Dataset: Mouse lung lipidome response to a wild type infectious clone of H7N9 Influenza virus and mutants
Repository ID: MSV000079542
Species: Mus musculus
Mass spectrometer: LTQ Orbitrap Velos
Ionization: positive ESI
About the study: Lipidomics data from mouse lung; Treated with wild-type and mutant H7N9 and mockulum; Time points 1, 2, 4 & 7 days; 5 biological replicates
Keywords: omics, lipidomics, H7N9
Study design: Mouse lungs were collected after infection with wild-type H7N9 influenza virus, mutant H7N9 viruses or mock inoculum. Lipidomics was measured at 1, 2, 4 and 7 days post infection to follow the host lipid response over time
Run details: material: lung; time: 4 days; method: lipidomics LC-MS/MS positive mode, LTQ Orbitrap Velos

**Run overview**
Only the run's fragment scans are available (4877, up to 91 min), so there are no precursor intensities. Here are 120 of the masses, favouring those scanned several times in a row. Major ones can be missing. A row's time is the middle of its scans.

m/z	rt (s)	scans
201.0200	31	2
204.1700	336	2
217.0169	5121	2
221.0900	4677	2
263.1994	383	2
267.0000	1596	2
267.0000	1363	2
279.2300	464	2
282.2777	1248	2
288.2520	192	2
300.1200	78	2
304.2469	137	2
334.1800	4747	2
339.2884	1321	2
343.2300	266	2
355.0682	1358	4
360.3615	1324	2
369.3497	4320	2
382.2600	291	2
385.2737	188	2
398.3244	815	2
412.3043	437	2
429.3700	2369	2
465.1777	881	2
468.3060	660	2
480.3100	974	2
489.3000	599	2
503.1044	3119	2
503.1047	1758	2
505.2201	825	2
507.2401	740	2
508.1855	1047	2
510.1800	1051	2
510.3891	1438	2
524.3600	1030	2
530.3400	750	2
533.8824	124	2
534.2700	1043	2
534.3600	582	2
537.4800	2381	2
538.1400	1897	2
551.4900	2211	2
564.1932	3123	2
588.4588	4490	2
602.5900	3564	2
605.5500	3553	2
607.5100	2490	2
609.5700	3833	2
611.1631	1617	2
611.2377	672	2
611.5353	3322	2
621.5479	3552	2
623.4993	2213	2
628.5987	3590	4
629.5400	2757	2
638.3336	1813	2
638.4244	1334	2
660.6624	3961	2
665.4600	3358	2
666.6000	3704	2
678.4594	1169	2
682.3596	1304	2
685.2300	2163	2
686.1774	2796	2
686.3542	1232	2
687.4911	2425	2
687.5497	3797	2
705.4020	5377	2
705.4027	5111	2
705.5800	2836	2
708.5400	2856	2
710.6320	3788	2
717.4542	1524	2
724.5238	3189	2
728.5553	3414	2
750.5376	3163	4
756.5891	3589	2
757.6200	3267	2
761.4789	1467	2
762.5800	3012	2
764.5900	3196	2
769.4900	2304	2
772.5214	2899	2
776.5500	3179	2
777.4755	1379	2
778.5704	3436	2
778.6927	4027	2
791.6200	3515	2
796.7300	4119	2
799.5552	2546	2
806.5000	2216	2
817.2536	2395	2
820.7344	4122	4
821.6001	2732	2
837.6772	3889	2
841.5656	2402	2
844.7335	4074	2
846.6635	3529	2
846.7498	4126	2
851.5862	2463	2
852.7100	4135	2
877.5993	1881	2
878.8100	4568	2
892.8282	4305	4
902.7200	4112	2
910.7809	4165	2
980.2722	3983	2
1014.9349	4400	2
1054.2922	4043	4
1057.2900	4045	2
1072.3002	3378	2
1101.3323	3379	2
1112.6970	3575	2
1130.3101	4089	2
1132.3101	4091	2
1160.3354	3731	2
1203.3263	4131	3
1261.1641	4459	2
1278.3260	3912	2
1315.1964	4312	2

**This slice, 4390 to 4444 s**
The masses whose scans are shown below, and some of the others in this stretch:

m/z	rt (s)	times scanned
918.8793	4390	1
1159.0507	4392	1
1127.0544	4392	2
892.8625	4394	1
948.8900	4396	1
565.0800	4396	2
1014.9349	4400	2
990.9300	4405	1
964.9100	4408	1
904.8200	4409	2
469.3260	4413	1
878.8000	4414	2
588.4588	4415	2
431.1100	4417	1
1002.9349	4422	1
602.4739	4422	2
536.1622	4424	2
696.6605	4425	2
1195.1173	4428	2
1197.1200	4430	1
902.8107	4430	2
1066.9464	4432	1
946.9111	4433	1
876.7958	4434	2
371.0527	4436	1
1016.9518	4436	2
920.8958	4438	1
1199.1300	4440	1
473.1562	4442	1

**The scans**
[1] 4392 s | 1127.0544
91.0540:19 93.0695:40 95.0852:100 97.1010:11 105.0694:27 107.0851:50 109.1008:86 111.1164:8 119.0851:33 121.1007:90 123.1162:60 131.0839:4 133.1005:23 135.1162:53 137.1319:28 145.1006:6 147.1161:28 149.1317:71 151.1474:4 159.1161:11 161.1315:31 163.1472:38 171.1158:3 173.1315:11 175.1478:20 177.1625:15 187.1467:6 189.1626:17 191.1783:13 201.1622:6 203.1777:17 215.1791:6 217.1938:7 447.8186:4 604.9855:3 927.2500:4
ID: Tentative composition C80H136NO+.
Fragment ions: 91.0540 C7H7+; 93.0695 C7H9+; 95.0852 C7H11+; 97.1010 C7H13+; 105.0694 C8H9+; 107.0851 C8H11+; 109.1008 C8H13+; 111.1164 C8H15+; 119.0851 C9H11+; 121.1007 C9H13+; 123.1162 C9H15+; 133.1005 C10H13+; 135.1162 C10H15+; 137.1319 C10H17+; 145.1006 C11H13+; 147.1161 C11H15+; 149.1317 C11H17+; 151.1474 C11H19+; 159.1161 C12H15+; 161.1315 C12H17+; 163.1472 C12H19+; 173.1315 C13H17+; 175.1478 C13H19+; 177.1625 C13H21+; 187.1467 C14H19+; 189.1626 C14H21+; 191.1783 C14H23+; 201.1622 C15H21+; 203.1777 C15H23+; 215.1791 C16H23+; 217.1938 C16H25+
Candidates for C80H132O [M+NH4]+, with the chance of each: Dolichol-16, CC(C)=CCCC(C)=CCCC(C)=CCCC(C)=CCCC(C)=CCCC(C)=CCCC(C)=CCCC(C)=CCCC(C)=CCCC(C)=CCCC(C)=CCCC(C)=CCCC(C)=CCCC(C)=CCCC(C)=CCCC(C)CCO 29%; other 71%

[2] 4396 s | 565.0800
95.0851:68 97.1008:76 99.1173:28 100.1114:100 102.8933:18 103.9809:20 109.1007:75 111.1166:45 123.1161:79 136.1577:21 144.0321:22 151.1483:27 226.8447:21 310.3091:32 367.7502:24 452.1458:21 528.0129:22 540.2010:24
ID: [M+H]+ of C16H26N2O16P2; a weak lead is dTDP-D-glucose, Cc1cn(C2CC(O)C(COP(=O)(O)OP(=O)(O)OC3OC(CO)C(O)C(O)C3O)O2)c(=O)[nH]c1=O or something close to it. This scan alone may not settle the call.
Fragment ions: 95.0851 C7H11+; 97.1008 C7H13+; 99.1173 C7H15+; 100.1114 C6H14N+; 109.1007 C8H13+; 111.1166 C8H15+; 123.1161 C9H15+; 151.1483 C11H19+

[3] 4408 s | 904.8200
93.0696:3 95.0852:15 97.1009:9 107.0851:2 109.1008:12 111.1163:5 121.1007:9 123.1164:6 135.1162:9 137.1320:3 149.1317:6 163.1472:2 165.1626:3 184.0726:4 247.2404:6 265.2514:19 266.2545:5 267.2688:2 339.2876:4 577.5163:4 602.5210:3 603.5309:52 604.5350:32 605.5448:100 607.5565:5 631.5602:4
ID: Small ions: 149.1317 C11H17+, 135.1162 C10H15+, 123.1164 C9H15+, 121.1007 C9H13+, 111.1163 C8H15+, 109.1008 C8H13+, 97.1009 C7H13+, 95.0852 C7H11+. Formula: undetermined. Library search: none.

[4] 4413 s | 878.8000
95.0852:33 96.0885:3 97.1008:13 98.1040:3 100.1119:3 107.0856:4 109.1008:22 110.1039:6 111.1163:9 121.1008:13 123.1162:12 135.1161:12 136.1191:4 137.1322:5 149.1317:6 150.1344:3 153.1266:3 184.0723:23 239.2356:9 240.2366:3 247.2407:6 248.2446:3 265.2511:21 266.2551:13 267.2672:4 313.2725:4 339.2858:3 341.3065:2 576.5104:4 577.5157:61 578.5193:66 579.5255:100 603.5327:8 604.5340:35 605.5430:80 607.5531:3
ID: Tentative composition C55H106NO6+. What was isolated is the M+2 isotope of that ion.

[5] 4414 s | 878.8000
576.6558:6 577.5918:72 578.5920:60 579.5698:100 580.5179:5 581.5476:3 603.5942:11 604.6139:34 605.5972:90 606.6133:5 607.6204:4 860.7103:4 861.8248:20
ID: Tentative composition C55H106NO6+.

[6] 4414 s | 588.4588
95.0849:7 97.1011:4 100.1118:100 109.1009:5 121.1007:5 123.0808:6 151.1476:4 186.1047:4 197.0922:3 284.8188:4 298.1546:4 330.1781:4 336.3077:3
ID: Tentative composition C36H62NO5+. This scan alone may not settle the call.
Fragment ions: 95.0849 C7H11+; 100.1118 C6H14N+; 109.1009 C8H13+; 121.1007 C9H13+; 123.0808 C8H11O+

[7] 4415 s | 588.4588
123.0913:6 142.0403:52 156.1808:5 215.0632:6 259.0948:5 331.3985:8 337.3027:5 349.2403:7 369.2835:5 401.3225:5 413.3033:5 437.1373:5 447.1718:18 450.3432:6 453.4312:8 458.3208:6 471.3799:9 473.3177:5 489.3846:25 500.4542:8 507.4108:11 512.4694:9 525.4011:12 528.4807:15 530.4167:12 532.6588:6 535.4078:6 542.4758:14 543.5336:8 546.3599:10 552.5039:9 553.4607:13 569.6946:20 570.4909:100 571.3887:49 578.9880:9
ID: Tentative composition C36H62NO5+. This scan alone may not settle the call.

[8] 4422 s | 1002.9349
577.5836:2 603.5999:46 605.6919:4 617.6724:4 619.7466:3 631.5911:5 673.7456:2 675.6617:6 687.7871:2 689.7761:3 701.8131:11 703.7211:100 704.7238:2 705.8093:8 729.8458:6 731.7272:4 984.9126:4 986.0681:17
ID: Tentative composition C64H124NO6+.

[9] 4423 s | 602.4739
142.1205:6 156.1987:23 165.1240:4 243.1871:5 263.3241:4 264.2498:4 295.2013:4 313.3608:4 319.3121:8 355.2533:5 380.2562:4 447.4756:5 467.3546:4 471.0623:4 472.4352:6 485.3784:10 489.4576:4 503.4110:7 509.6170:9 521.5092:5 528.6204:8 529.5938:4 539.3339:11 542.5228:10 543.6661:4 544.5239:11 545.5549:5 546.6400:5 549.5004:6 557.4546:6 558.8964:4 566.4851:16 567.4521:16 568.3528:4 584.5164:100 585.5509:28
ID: Tentative composition C37H64NO5+. This scan alone may not settle the call. Some main peaks are unassigned, so the spectrum may be mixed.

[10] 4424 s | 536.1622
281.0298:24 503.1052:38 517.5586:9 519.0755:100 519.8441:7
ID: Reads as siloxane background ion. This scan alone may not settle the call.

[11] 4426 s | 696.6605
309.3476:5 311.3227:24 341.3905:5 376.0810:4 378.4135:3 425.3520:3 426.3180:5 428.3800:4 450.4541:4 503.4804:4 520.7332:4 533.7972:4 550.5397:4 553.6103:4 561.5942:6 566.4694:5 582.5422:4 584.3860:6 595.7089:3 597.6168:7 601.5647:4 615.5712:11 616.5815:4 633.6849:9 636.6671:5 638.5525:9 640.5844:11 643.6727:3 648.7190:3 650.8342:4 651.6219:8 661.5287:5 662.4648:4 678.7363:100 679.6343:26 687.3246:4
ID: Tentative composition C47H86NO2+.

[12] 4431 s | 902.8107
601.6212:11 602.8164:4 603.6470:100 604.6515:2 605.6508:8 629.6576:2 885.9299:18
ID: Composition C57H108NO6+; not identified further. This scan alone may not settle the call.

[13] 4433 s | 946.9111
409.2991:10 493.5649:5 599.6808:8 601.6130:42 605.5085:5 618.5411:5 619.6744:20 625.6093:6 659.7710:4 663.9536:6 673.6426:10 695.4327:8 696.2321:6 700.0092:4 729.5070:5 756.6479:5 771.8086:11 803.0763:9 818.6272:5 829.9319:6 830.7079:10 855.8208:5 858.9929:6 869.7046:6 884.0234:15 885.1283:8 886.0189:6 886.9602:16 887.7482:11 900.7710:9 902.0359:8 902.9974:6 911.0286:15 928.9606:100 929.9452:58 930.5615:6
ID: Tentative composition C61H120NO5+.

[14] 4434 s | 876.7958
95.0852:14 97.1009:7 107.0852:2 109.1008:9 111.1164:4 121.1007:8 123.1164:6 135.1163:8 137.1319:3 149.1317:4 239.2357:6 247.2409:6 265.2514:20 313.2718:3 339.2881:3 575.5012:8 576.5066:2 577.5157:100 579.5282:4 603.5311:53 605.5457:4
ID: Lipid: TG 52:2 (C55H102O6, [M+NH4]+). Sum composition; the individual chains are not resolved.
Fragment ions: 95.0852 C7H11+; 97.1009 C7H13+; 109.1008 C8H13+; 111.1164 C8H15+; 121.1007 C9H13+; 123.1164 C9H15+; 135.1163 C10H15+; 149.1317 C11H17+; 239.2357 C16H31O+; 247.2409 C18H31+; 265.2514 C18H33O+; 575.5012 C37H67O4+; 577.5157 C37H69O4+; 603.5311 C39H71O4+; 605.5457 C39H73O4+

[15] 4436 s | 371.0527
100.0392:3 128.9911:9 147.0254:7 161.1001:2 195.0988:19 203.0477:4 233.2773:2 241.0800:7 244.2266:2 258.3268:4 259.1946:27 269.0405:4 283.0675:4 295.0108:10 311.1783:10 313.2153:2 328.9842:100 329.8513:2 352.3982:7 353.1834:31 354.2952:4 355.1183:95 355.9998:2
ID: Reads as metal adduct ion. This scan alone may not settle the call.

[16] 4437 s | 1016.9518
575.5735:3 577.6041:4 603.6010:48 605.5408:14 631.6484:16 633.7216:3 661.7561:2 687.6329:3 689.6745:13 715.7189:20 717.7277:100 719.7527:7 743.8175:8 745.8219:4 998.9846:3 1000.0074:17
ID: Tentative composition C65H126NO6+.

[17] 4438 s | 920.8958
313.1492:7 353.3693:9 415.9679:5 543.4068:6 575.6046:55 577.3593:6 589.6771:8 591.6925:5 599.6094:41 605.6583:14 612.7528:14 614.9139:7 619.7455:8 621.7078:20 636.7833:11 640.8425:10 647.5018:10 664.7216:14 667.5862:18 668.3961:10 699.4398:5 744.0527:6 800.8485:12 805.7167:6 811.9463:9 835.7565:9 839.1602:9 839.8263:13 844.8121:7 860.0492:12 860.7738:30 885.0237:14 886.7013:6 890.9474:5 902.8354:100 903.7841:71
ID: Tentative composition C59H118NO5+.

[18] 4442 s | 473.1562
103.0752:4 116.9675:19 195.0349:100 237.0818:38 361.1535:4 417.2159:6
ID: Tentative formulas, best first: C20H29N2O9S+, score 0.12. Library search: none.

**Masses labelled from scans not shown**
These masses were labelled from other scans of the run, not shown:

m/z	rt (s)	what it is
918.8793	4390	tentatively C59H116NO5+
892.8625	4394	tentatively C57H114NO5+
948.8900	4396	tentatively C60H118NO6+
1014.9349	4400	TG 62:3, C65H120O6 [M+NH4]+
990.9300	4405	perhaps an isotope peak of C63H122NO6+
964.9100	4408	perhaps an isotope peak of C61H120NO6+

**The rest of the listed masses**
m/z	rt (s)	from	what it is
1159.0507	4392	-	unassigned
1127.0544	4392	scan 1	tentatively C80H136NO+
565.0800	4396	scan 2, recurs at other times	tentatively dTDP-D-glucose or an isomer, C16H26N2O16P2 [M+H]+ (perhaps background, or a peak's tail)
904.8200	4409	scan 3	unassigned
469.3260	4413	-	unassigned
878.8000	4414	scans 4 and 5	perhaps an isotope peak of C55H106NO6+
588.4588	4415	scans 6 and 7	tentatively C36H62NO5+
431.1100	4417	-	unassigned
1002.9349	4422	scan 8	tentatively C64H124NO6+
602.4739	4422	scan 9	tentatively C37H64NO5+ (the spectrum may be mixed)
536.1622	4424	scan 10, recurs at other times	probably a siloxane background ion (perhaps background, or a peak's tail)
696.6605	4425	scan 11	tentatively C47H86NO2+
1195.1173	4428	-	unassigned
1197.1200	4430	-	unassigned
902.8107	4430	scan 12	probably C57H108NO6+
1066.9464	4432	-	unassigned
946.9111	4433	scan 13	tentatively C61H120NO5+
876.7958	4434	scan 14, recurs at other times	TG 52:2, C55H102O6 [M+NH4]+ (perhaps background, or a peak's tail)
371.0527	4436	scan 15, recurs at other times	probably a metal adduct ion (perhaps background, or a peak's tail)
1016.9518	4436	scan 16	tentatively C65H126NO6+
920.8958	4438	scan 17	tentatively C59H118NO5+
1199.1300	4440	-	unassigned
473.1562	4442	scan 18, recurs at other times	unassigned (perhaps background, or a peak's tail)